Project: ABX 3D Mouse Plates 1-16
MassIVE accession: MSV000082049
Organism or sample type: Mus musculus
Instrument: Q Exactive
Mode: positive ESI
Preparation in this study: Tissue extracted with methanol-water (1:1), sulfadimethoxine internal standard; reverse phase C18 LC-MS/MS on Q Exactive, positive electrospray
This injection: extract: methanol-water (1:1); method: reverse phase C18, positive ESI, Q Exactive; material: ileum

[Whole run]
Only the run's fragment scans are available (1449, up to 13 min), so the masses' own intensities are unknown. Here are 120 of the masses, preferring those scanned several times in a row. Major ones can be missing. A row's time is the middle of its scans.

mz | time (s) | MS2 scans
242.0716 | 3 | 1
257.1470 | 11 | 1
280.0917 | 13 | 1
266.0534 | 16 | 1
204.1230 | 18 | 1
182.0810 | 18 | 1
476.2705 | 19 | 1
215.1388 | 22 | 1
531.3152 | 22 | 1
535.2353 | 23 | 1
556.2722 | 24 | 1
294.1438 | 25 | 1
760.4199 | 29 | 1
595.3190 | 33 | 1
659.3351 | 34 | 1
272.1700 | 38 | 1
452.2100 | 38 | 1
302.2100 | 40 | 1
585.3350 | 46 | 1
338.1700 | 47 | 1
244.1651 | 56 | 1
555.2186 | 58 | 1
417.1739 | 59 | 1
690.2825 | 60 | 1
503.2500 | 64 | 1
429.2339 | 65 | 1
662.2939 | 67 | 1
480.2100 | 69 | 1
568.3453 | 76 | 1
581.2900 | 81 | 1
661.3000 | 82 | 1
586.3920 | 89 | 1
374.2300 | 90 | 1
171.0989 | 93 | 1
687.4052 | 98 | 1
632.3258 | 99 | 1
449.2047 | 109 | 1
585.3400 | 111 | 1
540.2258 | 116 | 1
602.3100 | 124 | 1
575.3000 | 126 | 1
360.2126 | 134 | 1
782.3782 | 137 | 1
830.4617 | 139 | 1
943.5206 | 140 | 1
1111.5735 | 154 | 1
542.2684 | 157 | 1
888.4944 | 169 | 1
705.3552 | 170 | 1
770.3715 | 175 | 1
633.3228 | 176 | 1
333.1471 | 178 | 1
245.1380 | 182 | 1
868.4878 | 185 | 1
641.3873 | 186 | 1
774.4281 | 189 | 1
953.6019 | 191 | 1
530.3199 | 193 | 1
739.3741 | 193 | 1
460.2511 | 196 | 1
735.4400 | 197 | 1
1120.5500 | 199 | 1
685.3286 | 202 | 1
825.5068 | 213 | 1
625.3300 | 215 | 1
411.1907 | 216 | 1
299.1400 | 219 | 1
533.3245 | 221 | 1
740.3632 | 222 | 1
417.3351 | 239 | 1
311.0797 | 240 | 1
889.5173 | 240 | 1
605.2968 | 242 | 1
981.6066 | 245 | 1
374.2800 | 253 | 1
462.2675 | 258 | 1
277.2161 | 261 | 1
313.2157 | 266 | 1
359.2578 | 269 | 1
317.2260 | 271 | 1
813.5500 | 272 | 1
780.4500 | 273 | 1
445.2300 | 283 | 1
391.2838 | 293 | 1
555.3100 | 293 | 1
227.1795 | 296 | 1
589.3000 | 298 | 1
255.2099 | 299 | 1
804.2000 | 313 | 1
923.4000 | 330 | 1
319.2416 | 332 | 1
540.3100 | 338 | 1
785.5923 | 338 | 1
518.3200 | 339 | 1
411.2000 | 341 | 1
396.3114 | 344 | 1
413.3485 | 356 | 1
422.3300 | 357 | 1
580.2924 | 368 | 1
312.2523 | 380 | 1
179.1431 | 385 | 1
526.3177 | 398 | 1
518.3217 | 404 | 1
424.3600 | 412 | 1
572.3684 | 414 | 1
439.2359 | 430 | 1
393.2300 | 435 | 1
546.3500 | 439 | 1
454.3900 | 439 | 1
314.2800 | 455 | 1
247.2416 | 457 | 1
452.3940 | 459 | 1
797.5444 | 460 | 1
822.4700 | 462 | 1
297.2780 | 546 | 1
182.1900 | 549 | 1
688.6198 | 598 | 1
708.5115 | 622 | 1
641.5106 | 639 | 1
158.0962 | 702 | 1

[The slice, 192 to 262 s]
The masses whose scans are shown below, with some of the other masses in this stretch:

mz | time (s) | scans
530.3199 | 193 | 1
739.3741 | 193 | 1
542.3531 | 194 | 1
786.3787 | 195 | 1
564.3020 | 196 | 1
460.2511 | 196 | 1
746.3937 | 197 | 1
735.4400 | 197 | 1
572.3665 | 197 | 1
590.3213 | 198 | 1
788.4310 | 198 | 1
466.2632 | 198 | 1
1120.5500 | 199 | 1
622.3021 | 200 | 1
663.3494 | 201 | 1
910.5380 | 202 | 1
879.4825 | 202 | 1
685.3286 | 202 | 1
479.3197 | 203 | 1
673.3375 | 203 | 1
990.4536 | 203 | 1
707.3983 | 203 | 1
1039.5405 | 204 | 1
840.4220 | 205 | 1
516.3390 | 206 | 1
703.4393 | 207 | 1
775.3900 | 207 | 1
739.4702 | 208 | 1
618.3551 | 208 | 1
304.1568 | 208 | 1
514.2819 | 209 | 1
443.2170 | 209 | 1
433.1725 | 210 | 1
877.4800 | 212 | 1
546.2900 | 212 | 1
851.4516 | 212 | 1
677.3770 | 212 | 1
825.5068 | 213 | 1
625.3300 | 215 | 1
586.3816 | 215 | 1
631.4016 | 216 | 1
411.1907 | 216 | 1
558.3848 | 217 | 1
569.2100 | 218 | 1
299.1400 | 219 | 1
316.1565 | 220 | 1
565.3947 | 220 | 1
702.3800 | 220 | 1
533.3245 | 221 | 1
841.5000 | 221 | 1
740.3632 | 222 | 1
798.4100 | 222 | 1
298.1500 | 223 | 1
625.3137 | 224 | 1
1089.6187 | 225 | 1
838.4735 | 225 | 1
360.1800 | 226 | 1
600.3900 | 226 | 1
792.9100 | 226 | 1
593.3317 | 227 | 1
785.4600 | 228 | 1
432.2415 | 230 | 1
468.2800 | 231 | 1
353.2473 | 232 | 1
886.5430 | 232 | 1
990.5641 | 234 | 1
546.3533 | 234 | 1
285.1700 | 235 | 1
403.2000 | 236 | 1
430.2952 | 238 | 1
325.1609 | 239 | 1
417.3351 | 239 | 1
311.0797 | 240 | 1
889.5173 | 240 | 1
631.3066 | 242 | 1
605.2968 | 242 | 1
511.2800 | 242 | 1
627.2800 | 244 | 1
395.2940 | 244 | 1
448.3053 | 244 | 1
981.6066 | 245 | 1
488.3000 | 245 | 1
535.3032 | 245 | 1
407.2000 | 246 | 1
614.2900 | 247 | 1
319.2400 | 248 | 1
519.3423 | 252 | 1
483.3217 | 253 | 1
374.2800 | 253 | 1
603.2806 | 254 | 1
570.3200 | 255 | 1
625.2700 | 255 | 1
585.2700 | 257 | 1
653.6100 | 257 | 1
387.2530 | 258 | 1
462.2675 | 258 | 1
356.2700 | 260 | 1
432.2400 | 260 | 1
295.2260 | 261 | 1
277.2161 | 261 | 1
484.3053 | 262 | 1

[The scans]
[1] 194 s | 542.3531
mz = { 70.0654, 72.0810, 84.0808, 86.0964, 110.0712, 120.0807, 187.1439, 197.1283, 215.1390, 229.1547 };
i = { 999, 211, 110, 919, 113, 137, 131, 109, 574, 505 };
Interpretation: [M+H]+ of C26H47N5O7; a weak lead is CCC(C)C(NC(=O)C(N)CC(C)C)C(=O)NC(C(=O)NC(C(=O)N1CCCC1C(=O)O)C(C)O)C(C)C or something close to it.
Peak assignments: 229.1547: C11H21N2O3+ | 215.1390: C10H19N2O3+ | 197.1283: C10H17N2O2+ | 187.1439: C9H19N2O2+ | 120.0807: C8H10N+ | 110.0712: C5H8N3+ | 86.0964: C5H12N+ | 84.0808: C5H10N+ | 72.0810: C4H10N+ | 70.0654: C4H8N+

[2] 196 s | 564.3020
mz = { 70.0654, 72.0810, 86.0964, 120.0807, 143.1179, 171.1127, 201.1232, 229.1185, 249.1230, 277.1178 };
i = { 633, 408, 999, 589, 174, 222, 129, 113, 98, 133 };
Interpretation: The ion is C27H42N5O8+.
Peak assignments: 277.1178: C14H17N2O4+ | 249.1230: C13H17N2O3+ | 229.1185: C10H17N2O4+ | 201.1232: C9H17N2O3+ | 171.1127: C8H15N2O2+ | 143.1179: C7H15N2O+ | 120.0807: C8H10N+ | 86.0964: C5H12N+ | 72.0810: C4H10N+ | 70.0654: C4H8N+

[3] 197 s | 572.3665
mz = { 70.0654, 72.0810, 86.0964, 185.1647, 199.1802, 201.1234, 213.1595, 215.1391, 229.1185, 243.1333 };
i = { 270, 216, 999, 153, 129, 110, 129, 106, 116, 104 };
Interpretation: C27H50N5O8+; most likely C27H49N5O8 as [M+H]+. No structure assigned. Likely class: Carboxylic acids and derivatives.
Peak assignments: 243.1333: C11H19N2O4+ | 229.1185: C10H17N2O4+ | 215.1391: C10H19N2O3+ | 213.1595: C11H21N2O2+ | 201.1234: C9H17N2O3+ | 199.1802: C11H23N2O+ | 185.1647: C10H21N2O+ | 86.0964: C5H12N+ | 72.0810: C4H10N+ | 70.0654: C4H8N+

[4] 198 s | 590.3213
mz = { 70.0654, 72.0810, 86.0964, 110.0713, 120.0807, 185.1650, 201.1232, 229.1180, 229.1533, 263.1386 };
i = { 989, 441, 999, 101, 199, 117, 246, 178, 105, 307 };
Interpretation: Small ions: 120.0807 C8H10N+, 110.0713 C5H8N3+, 86.0964 C5H12N+, 72.0810 C4H10N+, 70.0654 C4H8N+. Possible markers: 120.0807 (phenylalanine immonium), 86.0964 (leucine or isoleucine immonium), 70.0654 (proline immonium). Tentative formulas, best first: C34H44N3O6+ 0.27.

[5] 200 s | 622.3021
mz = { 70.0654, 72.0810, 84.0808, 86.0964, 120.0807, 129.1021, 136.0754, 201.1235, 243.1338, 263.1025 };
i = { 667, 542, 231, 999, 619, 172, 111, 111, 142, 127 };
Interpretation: Small ions: 120.0807 C8H10N+, 86.0964 C5H12N+, 84.0808 C5H10N+, 72.0810 C4H10N+, 70.0654 C4H8N+. Possible markers: 120.0807 (phenylalanine immonium), 86.0964 (leucine or isoleucine immonium), 84.0808 (lysine or pipecolate immonium).

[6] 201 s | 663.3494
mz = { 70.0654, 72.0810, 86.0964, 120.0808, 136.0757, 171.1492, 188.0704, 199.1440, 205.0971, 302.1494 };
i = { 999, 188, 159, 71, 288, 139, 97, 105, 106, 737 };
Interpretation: C35H47N6O7+; most likely C35H46N6O7 as [M+H]+. No structure assigned. Likely class: Polypeptides.
Peak assignments: 302.1494: C16H20N3O3+ | 205.0971: C11H13N2O2+ | 199.1440: C10H19N2O2+ | 188.0704: C11H10NO2+ | 171.1492: C9H19N2O+ | 136.0757: C8H10NO+ | 120.0808: C8H10N+ | 86.0964: C5H12N+ | 72.0810: C4H10N+ | 70.0654: C4H8N+
Candidates for C35H46N6O7 [M+H]+, with the chance of each: Tynorphin, CC(C)C(N)C(=O)NC(C(=O)NC(Cc1ccc(O)cc1)C(=O)N1CCCC1C(=O)NC(Cc1c[nH]c2ccccc12)C(=O)O)C(C)C (48%) | something else (52%)

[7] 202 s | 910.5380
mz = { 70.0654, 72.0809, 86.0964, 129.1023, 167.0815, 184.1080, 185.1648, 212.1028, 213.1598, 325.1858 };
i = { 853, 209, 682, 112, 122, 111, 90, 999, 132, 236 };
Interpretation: Small ions: 167.0815 C8H11N2O2+, 86.0964 C5H12N+, 72.0809 C4H10N+, 70.0654 C4H8N+. Possible markers: 86.0964 (leucine or isoleucine immonium), 70.0654 (proline immonium).

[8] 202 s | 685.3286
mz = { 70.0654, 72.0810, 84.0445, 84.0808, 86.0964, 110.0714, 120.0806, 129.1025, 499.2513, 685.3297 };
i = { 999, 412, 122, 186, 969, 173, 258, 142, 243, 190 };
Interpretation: C35H46N6NaO7+; most likely C35H46N6O7 as [M+Na]+. No structure assigned. Likely class: Polypeptides. This ion alone may not settle the call.
Peak assignments: 685.3297: C35H46N6NaO7+ (precursor) | 120.0806: C8H10N+ | 110.0714: C5H8N3+ | 86.0964: C5H12N+ | 84.0808: C5H10N+ | 84.0445: C4H6NO+ | 72.0810: C4H10N+ | 70.0654: C4H8N+

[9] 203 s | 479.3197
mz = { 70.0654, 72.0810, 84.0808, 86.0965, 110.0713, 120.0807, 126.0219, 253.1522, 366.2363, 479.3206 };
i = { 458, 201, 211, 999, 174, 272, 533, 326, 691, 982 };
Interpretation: Tentative composition C23H44N4NaO5+.
Peak assignments: 479.3206: C23H44N4NaO5+ (precursor) | 366.2363: C17H33N3NaO4+ (C6H11NO lost) | 253.1522: C11H22N2NaO3+ | 120.0807: C8H10N+ | 110.0713: C5H8N3+ | 86.0965: C5H12N+ | 84.0808: C5H10N+ | 72.0810: C4H10N+ | 70.0654: C4H8N+

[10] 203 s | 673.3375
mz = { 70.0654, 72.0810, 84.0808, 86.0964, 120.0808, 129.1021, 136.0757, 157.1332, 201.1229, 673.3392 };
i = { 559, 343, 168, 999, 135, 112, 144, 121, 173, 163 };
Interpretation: Tentative composition C32H50N4NaO10+.
Peak assignments: 673.3392: C32H50N4NaO10+ (precursor) | 201.1229: C9H17N2O3+ | 157.1332: C8H17N2O+ | 136.0757: C8H10NO+ | 120.0808: C8H10N+ | 86.0964: C5H12N+ | 84.0808: C5H10N+ | 72.0810: C4H10N+ | 70.0654: C4H8N+

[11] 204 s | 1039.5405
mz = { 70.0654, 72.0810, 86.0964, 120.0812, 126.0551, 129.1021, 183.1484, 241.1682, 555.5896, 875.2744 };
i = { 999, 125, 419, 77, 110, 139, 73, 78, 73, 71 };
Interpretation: Tentative composition C50H75N10O14+. A better scan would help confirm this.
Peak assignments: 183.1484: C10H19N2O+ | 126.0551: C6H8NO2+ | 120.0812: C8H10N+ | 86.0964: C5H12N+ | 72.0810: C4H10N+ | 70.0654: C4H8N+

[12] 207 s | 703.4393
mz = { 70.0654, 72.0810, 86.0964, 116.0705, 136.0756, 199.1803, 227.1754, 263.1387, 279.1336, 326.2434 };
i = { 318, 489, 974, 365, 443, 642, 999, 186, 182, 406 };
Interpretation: C36H59N6O8+; most likely C36H58N6O8 as [M+H]+. No structure assigned. Likely class: Carboxylic acids and derivatives.
Peak assignments: 326.2434: C17H32N3O3+ | 279.1336: C14H19N2O4+ | 263.1387: C14H19N2O3+ | 227.1754: C12H23N2O2+ | 199.1803: C11H23N2O+ | 136.0756: C8H10NO+ | 116.0705: C5H10NO2+ | 86.0964: C5H12N+ | 72.0810: C4H10N+ | 70.0654: C4H8N+
Candidates for C36H58N6O8 [M+H]+, with the chance of each: CC(C)CC(N)C(=O)NC(CC(C)C)C(=O)NC(C(=O)NC(C(=O)NC(Cc1ccc(O)cc1)C(=O)N1CCCC1C(=O)O)C(C)C)C(C)C (in silico) (14%) | something else (86%)

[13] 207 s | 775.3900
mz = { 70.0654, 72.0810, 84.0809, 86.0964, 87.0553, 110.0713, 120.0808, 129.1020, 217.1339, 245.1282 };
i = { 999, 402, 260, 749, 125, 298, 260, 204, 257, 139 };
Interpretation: Small ions: 120.0808 C8H10N+, 110.0713 C5H8N3+, 87.0553 C3H7N2O+, 86.0964 C5H12N+, 84.0809 C5H10N+, 72.0810 C4H10N+, 70.0654 C4H8N+. Possible markers: 120.0808 (phenylalanine immonium), 110.0713 (histidine immonium), 86.0964 (leucine or isoleucine immonium).

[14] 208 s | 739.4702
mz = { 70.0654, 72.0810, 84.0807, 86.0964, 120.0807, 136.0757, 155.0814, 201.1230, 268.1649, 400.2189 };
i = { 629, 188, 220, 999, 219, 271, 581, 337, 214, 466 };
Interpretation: Small ions: 155.0814 C7H11N2O2+, 136.0757 C8H10NO+, 120.0807 C8H10N+, 86.0964 C5H12N+, 84.0807 C5H10N+, 72.0810 C4H10N+, 70.0654 C4H8N+. Possible markers: 136.0757 (tyrosine immonium), 120.0807 (phenylalanine immonium), 86.0964 (leucine or isoleucine immonium).

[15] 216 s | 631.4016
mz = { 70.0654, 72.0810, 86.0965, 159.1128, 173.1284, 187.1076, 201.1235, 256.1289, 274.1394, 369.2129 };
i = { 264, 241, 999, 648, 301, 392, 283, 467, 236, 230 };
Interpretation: C29H55N6O9+; most likely C29H54N6O9 as [M+H]+. No structure assigned.
Peak assignments: 274.1394: C11H20N3O5+ | 256.1289: C11H18N3O4+ | 201.1235: C9H17N2O3+ | 187.1076: C8H15N2O3+ | 173.1284: C8H17N2O2+ | 159.1128: C7H15N2O2+ | 86.0965: C5H12N+ | 72.0810: C4H10N+ | 70.0654: C4H8N+

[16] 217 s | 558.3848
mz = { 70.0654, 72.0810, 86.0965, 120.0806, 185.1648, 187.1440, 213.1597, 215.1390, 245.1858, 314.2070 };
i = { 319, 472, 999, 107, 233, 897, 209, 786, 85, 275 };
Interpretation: C27H52N5O7+; most likely C27H51N5O7 as [M+H]+. No structure assigned.
Peak assignments: 314.2070: C15H28N3O4+ | 245.1858: C12H25N2O3+ | 215.1390: C10H19N2O3+ | 213.1597: C11H21N2O2+ | 187.1440: C9H19N2O2+ | 185.1648: C10H21N2O+ | 120.0806: C8H10N+ | 86.0965: C5H12N+ | 72.0810: C4H10N+ | 70.0654: C4H8N+

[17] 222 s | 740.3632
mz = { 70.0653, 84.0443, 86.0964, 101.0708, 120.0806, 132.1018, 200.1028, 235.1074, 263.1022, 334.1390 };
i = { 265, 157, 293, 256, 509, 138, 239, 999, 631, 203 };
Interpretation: C36H50N7O10+; most likely C36H49N7O10 as [M+H]+. No structure assigned. Likely class: Polypeptides.
Peak assignments: 334.1390: C16H20N3O5+ | 263.1022: C13H15N2O4+ | 235.1074: C12H15N2O3+ | 200.1028: C8H14N3O3+ | 132.1018: C6H14NO2+ | 120.0806: C8H10N+ | 101.0708: C4H9N2O+ | 86.0964: C5H12N+ | 84.0443: C4H6NO+ | 70.0653: C4H8N+

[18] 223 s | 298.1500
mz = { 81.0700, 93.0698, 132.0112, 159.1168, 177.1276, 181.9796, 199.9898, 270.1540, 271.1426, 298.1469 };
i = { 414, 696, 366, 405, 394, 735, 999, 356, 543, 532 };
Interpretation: Small ions: 93.0698 C7H9+, 81.0700 C6H9+.

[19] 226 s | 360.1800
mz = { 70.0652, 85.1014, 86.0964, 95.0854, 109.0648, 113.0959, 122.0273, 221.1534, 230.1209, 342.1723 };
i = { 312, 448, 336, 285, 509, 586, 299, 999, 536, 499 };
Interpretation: Tentative composition C20H26NO5+. This ion alone may not settle the call.
Peak assignments: 221.1534: C14H21O2+ (C6H5NO3 lost) | 113.0959: C7H13O+ | 109.0648: C7H9O+ | 95.0854: C7H11+ | 86.0964: C5H12N+ | 85.1014: C6H13+ | 70.0652: C4H8N+

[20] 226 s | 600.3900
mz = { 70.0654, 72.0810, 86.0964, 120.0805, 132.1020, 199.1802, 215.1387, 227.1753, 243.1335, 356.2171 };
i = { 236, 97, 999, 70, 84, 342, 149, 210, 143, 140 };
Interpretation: Small ions: 132.1020 C6H14NO2+, 120.0805 C8H10N+, 86.0964 C5H12N+, 72.0810 C4H10N+, 70.0654 C4H8N+. Possible markers: 86.0964 (leucine or isoleucine immonium), 70.0654 (proline immonium).

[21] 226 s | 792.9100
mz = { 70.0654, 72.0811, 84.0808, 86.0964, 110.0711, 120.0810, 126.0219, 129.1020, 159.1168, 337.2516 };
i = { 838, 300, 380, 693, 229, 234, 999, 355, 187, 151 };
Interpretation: Small ions: 159.1168 C12H15+, 120.0810 C8H10N+, 110.0711 C5H8N3+, 86.0964 C5H12N+, 84.0808 C5H10N+, 72.0811 C4H10N+, 70.0654 C4H8N+. Possible markers: 120.0810 (phenylalanine immonium), 110.0711 (histidine immonium), 86.0964 (leucine or isoleucine immonium).

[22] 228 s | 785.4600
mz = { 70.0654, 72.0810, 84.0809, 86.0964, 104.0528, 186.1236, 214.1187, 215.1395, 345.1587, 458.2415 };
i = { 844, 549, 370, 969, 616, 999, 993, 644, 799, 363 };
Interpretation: Small ions: 86.0964 C5H12N+, 84.0809 C5H10N+, 72.0810 C4H10N+, 70.0654 C4H8N+. Possible markers: 86.0964 (leucine or isoleucine immonium), 84.0809 (lysine or pipecolate immonium), 70.0654 (proline immonium).

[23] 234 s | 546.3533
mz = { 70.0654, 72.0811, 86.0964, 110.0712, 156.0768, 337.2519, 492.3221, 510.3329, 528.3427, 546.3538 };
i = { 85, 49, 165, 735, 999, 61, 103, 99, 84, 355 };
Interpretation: C30H48N3O6+; most likely C30H47N3O6 as [M+H]+. No structure assigned. Likely class: Steroids and steroid derivatives.
Peak assignments: 546.3538: C30H48N3O6+ (precursor) | 528.3427: C30H46N3O5+ (H2O lost) | 510.3329: C30H44N3O4+ (2 H2O lost) | 492.3221: C30H42N3O3+ (3 H2O lost) | 337.2519: C24H33O+ | 156.0768: C6H10N3O2+ | 110.0712: C5H8N3+ | 86.0964: C5H12N+ | 72.0811: C4H10N+ | 70.0654: C4H8N+
Candidates for C30H47N3O6 [M+H]+, with the chance of each: His-CA, CC(CCC(=O)NC(Cc1cnc[nH]1)C(=O)O)C1CCC2C3C(O)CC4CC(O)CCC4(C)C3CC(O)C12C (14%) | His-bMCA, CC(CCC(=O)NC(Cc1cnc[nH]1)C(=O)O)C1CCC2C3C(O)C(O)C4CC(O)CCC4(C)C3CCC12C (in silico) (8%) | something else (78%)

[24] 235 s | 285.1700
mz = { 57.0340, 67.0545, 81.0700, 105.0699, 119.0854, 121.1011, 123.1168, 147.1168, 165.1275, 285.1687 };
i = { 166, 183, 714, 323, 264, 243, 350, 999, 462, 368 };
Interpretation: The ion is C15H25O5+.
Peak assignments: 285.1687: C15H25O5+ (precursor) | 165.1275: C11H17O+ (C4H8O4 lost) | 147.1168: C11H15+ (C4H10O5 lost) | 123.1168: C9H15+ (C6H10O5 lost) | 121.1011: C9H13+ (C6H12O5 lost) | 119.0854: C9H11+ (C6H14O5 lost) | 105.0699: C8H9+ (C7H16O5 lost) | 81.0700: C6H9+ | 67.0545: C5H7+ | 57.0340: C3H5O+

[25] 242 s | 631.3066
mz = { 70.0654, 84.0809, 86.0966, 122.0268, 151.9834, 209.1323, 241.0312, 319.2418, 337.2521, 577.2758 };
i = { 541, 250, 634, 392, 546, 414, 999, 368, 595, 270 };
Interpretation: C30H51N2O8S2+; most likely C30H50N2O8S2 as [M+H]+. No structure assigned. Likely class: Steroids and steroid derivatives.
Peak assignments: 577.2758: C30H45N2O5S2+ (3 H2O lost) | 122.0268: C3H8NO2S+ | 86.0966: C5H12N+ | 84.0809: C5H10N+ | 70.0654: C4H8N+
Candidates for C30H50N2O8S2 [M+H]+, with the chance of each: CC(CCC(=O)NC(CSSCC(N)C(=O)O)C(=O)O)C1CCC2C3C(O)CC4CC(O)CCC4(C)C3CC(O)C12C (in silico) (23%) | something else (77%)

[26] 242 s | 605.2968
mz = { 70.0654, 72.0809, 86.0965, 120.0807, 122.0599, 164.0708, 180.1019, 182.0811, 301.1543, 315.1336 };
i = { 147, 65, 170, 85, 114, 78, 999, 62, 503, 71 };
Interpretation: C33H41N4O7+; most likely C33H40N4O7 as [M+H]+. No structure assigned. Likely class: Tetrapyrroles and derivatives.
Peak assignments: 315.1336: C17H19N2O4+ | 301.1543: C17H21N2O3+ | 182.0811: C9H12NO3+ | 180.1019: C10H14NO2+ | 164.0708: C9H10NO2+ | 122.0599: C7H8NO+ | 120.0807: C8H10N+ | 86.0965: C5H12N+ | 72.0809: C4H10N+ | 70.0654: C4H8N+

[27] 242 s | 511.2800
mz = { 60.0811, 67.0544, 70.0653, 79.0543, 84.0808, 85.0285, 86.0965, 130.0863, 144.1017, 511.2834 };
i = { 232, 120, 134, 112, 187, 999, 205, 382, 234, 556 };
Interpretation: Tentative formulas, best first: C29H39N2O6+ 0.64. If C29H39N2O6+: peaks explained: 144.1017 C7H14NO2+, 130.0863 C6H12NO2+, 86.0965 C5H12N+, 85.0285 C4H5O2+, 84.0808 C5H10N+, 79.0543 C6H7+, 70.0653 C4H8N+, 67.0544 C5H7+, 60.0811 C3H10N+.

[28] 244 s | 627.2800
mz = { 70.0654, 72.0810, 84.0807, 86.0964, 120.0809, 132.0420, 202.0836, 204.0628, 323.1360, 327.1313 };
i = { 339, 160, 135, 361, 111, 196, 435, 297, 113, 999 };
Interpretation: Appears at about the same time as scan 26, and together they fit one molecule, C33H40N4O7, as [M+H]+ there and [M+Na]+ here. That would make the ion C33H40N4NaO7+.
Peak assignments: 204.0628: C9H11NNaO3+ | 202.0836: C10H13NNaO2+ | 132.0420: C6H7NNaO+ | 120.0809: C8H10N+ | 86.0964: C5H12N+ | 84.0807: C5H10N+ | 72.0810: C4H10N+ | 70.0654: C4H8N+

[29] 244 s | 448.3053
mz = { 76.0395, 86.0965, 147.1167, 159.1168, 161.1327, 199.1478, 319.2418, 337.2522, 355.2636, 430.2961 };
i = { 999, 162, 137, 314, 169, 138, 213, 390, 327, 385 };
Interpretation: C26H42NO5+; most likely C26H41NO5 as [M+H]+. No structure assigned. Likely class: Steroids and steroid derivatives.
Peak assignments: 430.2961: C26H40NO4+ (H2O lost) | 355.2636: C24H35O2+ (C2H7NO3 lost) | 337.2522: C24H33O+ | 319.2418: C24H31+ | 199.1478: C15H19+ | 161.1327: C12H17+ | 159.1168: C12H15+ | 147.1167: C11H15+ | 86.0965: C5H12N+ | 76.0395: C2H6NO2+
Candidates for C26H41NO5 [M+H]+, with the chance of each: 7-oxo-glycolithocholate, CC(CCC(=O)NCC(=O)O)C1CCC2C3C(=O)CC4CC(O)CCC4(C)C3CCC12C (18%) | CC(CCC(=O)NCC(=O)O)C1CCC2C3CC(=O)C4CC(O)CCC4(C)C3CCC12C (in silico) (3%) | something else (79%)

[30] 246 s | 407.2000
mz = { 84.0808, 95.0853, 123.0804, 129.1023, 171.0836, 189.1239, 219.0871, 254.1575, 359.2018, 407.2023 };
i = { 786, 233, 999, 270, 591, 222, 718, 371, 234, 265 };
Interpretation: C18H35N2O4S2+; most likely C18H34N2O4S2 as [M+H]+. No structure assigned. Likely class: Carboxylic acids and derivatives.
Peak assignments: 407.2023: C18H35N2O4S2+ (precursor) | 254.1575: C14H24NOS+ (C4H11NO3S lost) | 219.0871: C10H19OS2+ (C8H16N2O3 lost) | 189.1239: C8H17N2O3+ | 171.0836: C9H15OS+ | 123.0804: C8H11O+ | 95.0853: C7H11+ | 84.0808: C5H10N+
Candidates for C18H34N2O4S2 [M+H]+, with the chance of each: CSCCC(CCCCC(=O)NCCCCC(NC(C)=O)C(=O)O)SC (in silico) (12%) | something else (88%)

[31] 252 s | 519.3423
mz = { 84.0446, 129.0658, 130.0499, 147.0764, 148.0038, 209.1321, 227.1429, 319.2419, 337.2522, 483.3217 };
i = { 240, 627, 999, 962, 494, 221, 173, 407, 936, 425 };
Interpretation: The ion is C29H47N2O6+. Likely class: Steroids and steroid derivatives.
Peak assignments: 483.3217: C29H43N2O4+ (2 H2O lost) | 337.2522: C24H33O+ (C5H14N2O5 lost) | 227.1429: C16H19O+ | 209.1321: C16H17+ | 147.0764: C5H11N2O3+ | 130.0499: C5H8NO3+ | 129.0658: C5H9N2O2+ | 84.0446: C4H6NO+

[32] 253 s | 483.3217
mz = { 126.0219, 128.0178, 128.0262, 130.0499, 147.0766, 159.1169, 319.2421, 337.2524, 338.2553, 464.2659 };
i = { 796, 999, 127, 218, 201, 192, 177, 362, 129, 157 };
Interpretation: The ion is C29H43N2O4+. This ion alone may not settle the call.
Peak assignments: 337.2524: C24H33O+ (C5H10N2O3 lost) | 319.2421: C24H31+ (C5H12N2O4 lost) | 159.1169: C12H15+ | 147.0766: C5H11N2O3+ | 130.0499: C5H8NO3+

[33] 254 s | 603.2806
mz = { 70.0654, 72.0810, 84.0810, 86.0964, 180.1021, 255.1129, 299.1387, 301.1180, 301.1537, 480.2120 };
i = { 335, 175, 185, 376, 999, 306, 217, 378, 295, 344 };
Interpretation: Tentative composition C33H39N4O7+.
Peak assignments: 480.2120: C26H30N3O6+ (C7H9NO lost) | 301.1537: C17H21N2O3+ | 301.1180: C16H17N2O4+ | 299.1387: C17H19N2O3+ | 255.1129: C15H15N2O2+ | 180.1021: C10H14NO2+ | 86.0964: C5H12N+ | 84.0810: C5H10N+ | 72.0810: C4H10N+ | 70.0654: C4H8N+

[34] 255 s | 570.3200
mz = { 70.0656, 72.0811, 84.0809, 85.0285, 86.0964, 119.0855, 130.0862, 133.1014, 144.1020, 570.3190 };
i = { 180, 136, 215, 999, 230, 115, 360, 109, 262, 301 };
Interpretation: Small ions: 144.1020 C7H14NO2+, 133.1014 C10H13+, 130.0862 C6H12NO2+, 119.0855 C9H11+, 86.0964 C5H12N+, 85.0285 C4H5O2+, 84.0809 C5H10N+, 72.0811 C4H10N+, 70.0656 C4H8N+. Possible markers: 86.0964 (leucine or isoleucine immonium), 84.0809 (lysine or pipecolate immonium), 70.0656 (proline immonium). Tentative formulas, best first: C36H44NO5+ 0.42.

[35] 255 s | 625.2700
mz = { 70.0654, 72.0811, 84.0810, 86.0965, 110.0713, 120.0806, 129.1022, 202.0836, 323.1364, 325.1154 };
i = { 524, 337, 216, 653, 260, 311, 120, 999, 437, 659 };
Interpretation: Small ions: 120.0806 C8H10N+, 110.0713 C5H8N3+, 86.0965 C5H12N+, 84.0810 C5H10N+, 72.0811 C4H10N+, 70.0654 C4H8N+. Possible markers: 120.0806 (phenylalanine immonium), 110.0713 (histidine immonium), 86.0965 (leucine or isoleucine immonium).

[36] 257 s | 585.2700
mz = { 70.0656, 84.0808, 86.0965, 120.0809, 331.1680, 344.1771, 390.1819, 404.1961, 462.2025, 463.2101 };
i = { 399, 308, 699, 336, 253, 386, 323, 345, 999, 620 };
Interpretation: Tentative composition C33H37N4O6+. This ion alone may not settle the call.
Peak assignments: 463.2101: C28H31O6+ (C5H6N4 lost) | 462.2025: C26H28N3O5+ (C7H9NO lost) | 404.1961: C24H26N3O3+ (C9H11NO3 lost) | 390.1819: C23H24N3O3+ (C10H13NO3 lost) | 120.0809: C8H10N+ | 86.0965: C5H12N+ | 84.0808: C5H10N+ | 70.0656: C4H8N+

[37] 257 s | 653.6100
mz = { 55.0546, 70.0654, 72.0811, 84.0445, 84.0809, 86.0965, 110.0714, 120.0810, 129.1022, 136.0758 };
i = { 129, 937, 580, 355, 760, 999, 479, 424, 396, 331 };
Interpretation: Small ions: 136.0758 C8H10NO+, 120.0810 C8H10N+, 110.0714 C5H8N3+, 86.0965 C5H12N+, 84.0809 C5H10N+, 84.0445 C4H6NO+, 72.0811 C4H10N+, 70.0654 C4H8N+, 55.0546 C4H7+. Possible markers: 136.0758 (tyrosine immonium), 120.0810 (phenylalanine immonium), 110.0714 (histidine immonium).

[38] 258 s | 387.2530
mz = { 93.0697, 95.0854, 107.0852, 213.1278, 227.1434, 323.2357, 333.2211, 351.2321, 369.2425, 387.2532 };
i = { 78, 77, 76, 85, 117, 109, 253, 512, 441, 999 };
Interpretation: Level 3: related to the [M+H-2H2O]+ ion of 3alpha,6beta,7beta,12alpha-Tetrahydroxy-5beta-cholan-24-oic Acid, CC(CCC(=O)O)C1CCC2C3C(O)C(O)C4CC(O)CCC4(C)C3CC(O)C12C, with -H2 (-2.0157 Da). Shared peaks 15, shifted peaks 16. That gives C24H35O4+. Treat the relationship as a lead only.
Peak assignments: 387.2532: C24H35O4+ (precursor) | 369.2425: C24H33O3+ (H2O lost) | 351.2321: C24H31O2+ (2 H2O lost) | 333.2211: C24H29O+ (3 H2O lost) | 323.2357: C23H31O+ (CH2O2 + H2O lost) | 227.1434: C16H19O+ (C8H16O3 lost) | 213.1278: C15H17O+ (C9H18O3 lost) | 107.0852: C8H11+ | 95.0854: C7H11+ | 93.0697: C7H9+

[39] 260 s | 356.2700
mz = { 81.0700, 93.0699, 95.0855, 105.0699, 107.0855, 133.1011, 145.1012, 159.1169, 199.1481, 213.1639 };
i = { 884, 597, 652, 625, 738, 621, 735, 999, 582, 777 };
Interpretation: Small ions: 159.1169 C12H15+, 145.1012 C11H13+, 133.1011 C10H13+, 107.0855 C8H11+, 105.0699 C8H9+, 95.0855 C7H11+, 93.0699 C7H9+, 81.0700 C6H9+. Tentative formulas, best first: C22H34N3O+ 0.15.

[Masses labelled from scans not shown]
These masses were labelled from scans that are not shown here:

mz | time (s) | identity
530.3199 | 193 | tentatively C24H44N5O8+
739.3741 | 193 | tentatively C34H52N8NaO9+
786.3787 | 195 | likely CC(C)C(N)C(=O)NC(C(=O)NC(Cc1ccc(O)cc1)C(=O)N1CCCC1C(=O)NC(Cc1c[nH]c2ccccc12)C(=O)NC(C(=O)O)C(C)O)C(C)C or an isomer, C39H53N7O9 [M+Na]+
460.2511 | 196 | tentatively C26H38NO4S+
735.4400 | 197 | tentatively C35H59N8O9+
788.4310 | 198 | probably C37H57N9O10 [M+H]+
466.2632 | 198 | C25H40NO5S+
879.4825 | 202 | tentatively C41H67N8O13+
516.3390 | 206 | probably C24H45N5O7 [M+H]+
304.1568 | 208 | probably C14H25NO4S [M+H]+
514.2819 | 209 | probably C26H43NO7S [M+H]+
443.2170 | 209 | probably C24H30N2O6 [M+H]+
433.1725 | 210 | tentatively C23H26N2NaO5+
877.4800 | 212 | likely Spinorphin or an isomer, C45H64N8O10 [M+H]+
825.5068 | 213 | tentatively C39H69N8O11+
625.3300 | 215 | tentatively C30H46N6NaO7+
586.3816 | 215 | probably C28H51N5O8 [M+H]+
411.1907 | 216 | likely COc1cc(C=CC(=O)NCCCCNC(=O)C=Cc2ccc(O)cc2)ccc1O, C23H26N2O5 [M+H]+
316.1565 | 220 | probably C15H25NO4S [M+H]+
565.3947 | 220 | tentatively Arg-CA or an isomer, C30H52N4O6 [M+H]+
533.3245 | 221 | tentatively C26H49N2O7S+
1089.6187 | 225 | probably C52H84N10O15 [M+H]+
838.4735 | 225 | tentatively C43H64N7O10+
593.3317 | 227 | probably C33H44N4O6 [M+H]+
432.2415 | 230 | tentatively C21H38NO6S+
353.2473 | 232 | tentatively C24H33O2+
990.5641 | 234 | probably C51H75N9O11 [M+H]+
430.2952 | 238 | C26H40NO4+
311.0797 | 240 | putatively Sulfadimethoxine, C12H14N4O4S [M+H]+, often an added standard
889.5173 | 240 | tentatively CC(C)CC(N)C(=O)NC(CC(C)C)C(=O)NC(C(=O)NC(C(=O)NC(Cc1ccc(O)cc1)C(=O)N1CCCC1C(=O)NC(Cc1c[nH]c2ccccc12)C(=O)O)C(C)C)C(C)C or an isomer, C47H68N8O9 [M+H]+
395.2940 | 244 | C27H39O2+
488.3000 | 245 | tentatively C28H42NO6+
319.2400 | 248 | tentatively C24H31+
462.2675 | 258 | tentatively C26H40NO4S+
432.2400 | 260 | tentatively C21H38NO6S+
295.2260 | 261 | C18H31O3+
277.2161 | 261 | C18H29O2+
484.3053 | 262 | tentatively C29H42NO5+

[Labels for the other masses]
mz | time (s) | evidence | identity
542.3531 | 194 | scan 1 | tentatively CCC(C)C(NC(=O)C(N)CC(C)C)C(=O)NC(C(=O)NC(C(=O)N1CCCC1C(=O)O)C(C)O)C(C)C or an isomer, C26H47N5O7 [M+H]+
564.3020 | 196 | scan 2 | C27H42N5O8+
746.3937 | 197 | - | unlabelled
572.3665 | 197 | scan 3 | probably C27H49N5O8 [M+H]+
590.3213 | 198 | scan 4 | unlabelled
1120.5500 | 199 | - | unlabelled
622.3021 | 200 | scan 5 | unlabelled
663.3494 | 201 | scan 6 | probably C35H46N6O7 [M+H]+
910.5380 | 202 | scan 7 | unlabelled
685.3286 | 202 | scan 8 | probably C35H46N6O7 [M+Na]+
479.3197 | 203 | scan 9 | tentatively C23H44N4NaO5+
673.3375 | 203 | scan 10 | tentatively C32H50N4NaO10+
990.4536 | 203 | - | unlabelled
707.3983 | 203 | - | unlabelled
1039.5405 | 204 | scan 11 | tentatively C50H75N10O14+
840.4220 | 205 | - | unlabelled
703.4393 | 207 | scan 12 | probably C36H58N6O8 [M+H]+
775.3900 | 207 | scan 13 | unlabelled
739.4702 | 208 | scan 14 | unlabelled
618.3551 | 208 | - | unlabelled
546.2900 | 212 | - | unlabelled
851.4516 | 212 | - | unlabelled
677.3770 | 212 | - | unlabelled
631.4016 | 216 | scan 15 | probably C29H54N6O9 [M+H]+
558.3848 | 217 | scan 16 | probably C27H51N5O7 [M+H]+
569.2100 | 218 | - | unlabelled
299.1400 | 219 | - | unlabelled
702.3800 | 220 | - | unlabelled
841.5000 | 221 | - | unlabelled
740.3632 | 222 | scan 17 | probably C36H49N7O10 [M+H]+
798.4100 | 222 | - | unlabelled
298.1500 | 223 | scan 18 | unlabelled
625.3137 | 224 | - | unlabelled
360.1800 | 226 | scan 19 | tentatively C20H26NO5+
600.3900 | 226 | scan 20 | unlabelled
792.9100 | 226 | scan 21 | unlabelled
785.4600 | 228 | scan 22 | unlabelled
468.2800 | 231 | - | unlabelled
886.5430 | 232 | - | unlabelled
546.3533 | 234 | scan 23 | probably C30H47N3O6 [M+H]+
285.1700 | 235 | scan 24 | C15H25O5+
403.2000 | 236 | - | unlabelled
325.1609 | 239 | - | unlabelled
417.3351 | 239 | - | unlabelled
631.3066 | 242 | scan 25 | probably C30H50N2O8S2 [M+H]+
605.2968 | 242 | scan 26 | probably C33H40N4O7 [M+H]+
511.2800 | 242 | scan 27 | unlabelled
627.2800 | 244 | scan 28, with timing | probably [M+Na]+ of the molecule that gives 605.2968 (C33H40N4O7)
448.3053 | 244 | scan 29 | probably C26H41NO5 [M+H]+
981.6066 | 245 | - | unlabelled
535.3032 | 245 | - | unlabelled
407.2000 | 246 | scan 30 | probably C18H34N2O4S2 [M+H]+
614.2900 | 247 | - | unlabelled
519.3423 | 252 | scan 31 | C29H47N2O6+
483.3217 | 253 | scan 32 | probably C29H43N2O4+
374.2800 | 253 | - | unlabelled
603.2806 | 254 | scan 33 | tentatively C33H39N4O7+
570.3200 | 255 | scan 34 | unlabelled
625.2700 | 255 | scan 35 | unlabelled
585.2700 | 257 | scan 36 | tentatively C33H37N4O6+
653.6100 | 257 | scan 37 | unlabelled
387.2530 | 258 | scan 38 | C24H35O4+
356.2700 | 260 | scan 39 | unlabelled

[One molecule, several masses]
- At 242 s, 2 masses probably come from one molecule, C33H40N4O7: 605.2968 [M+H]+ and 627.2800 [M+Na]+.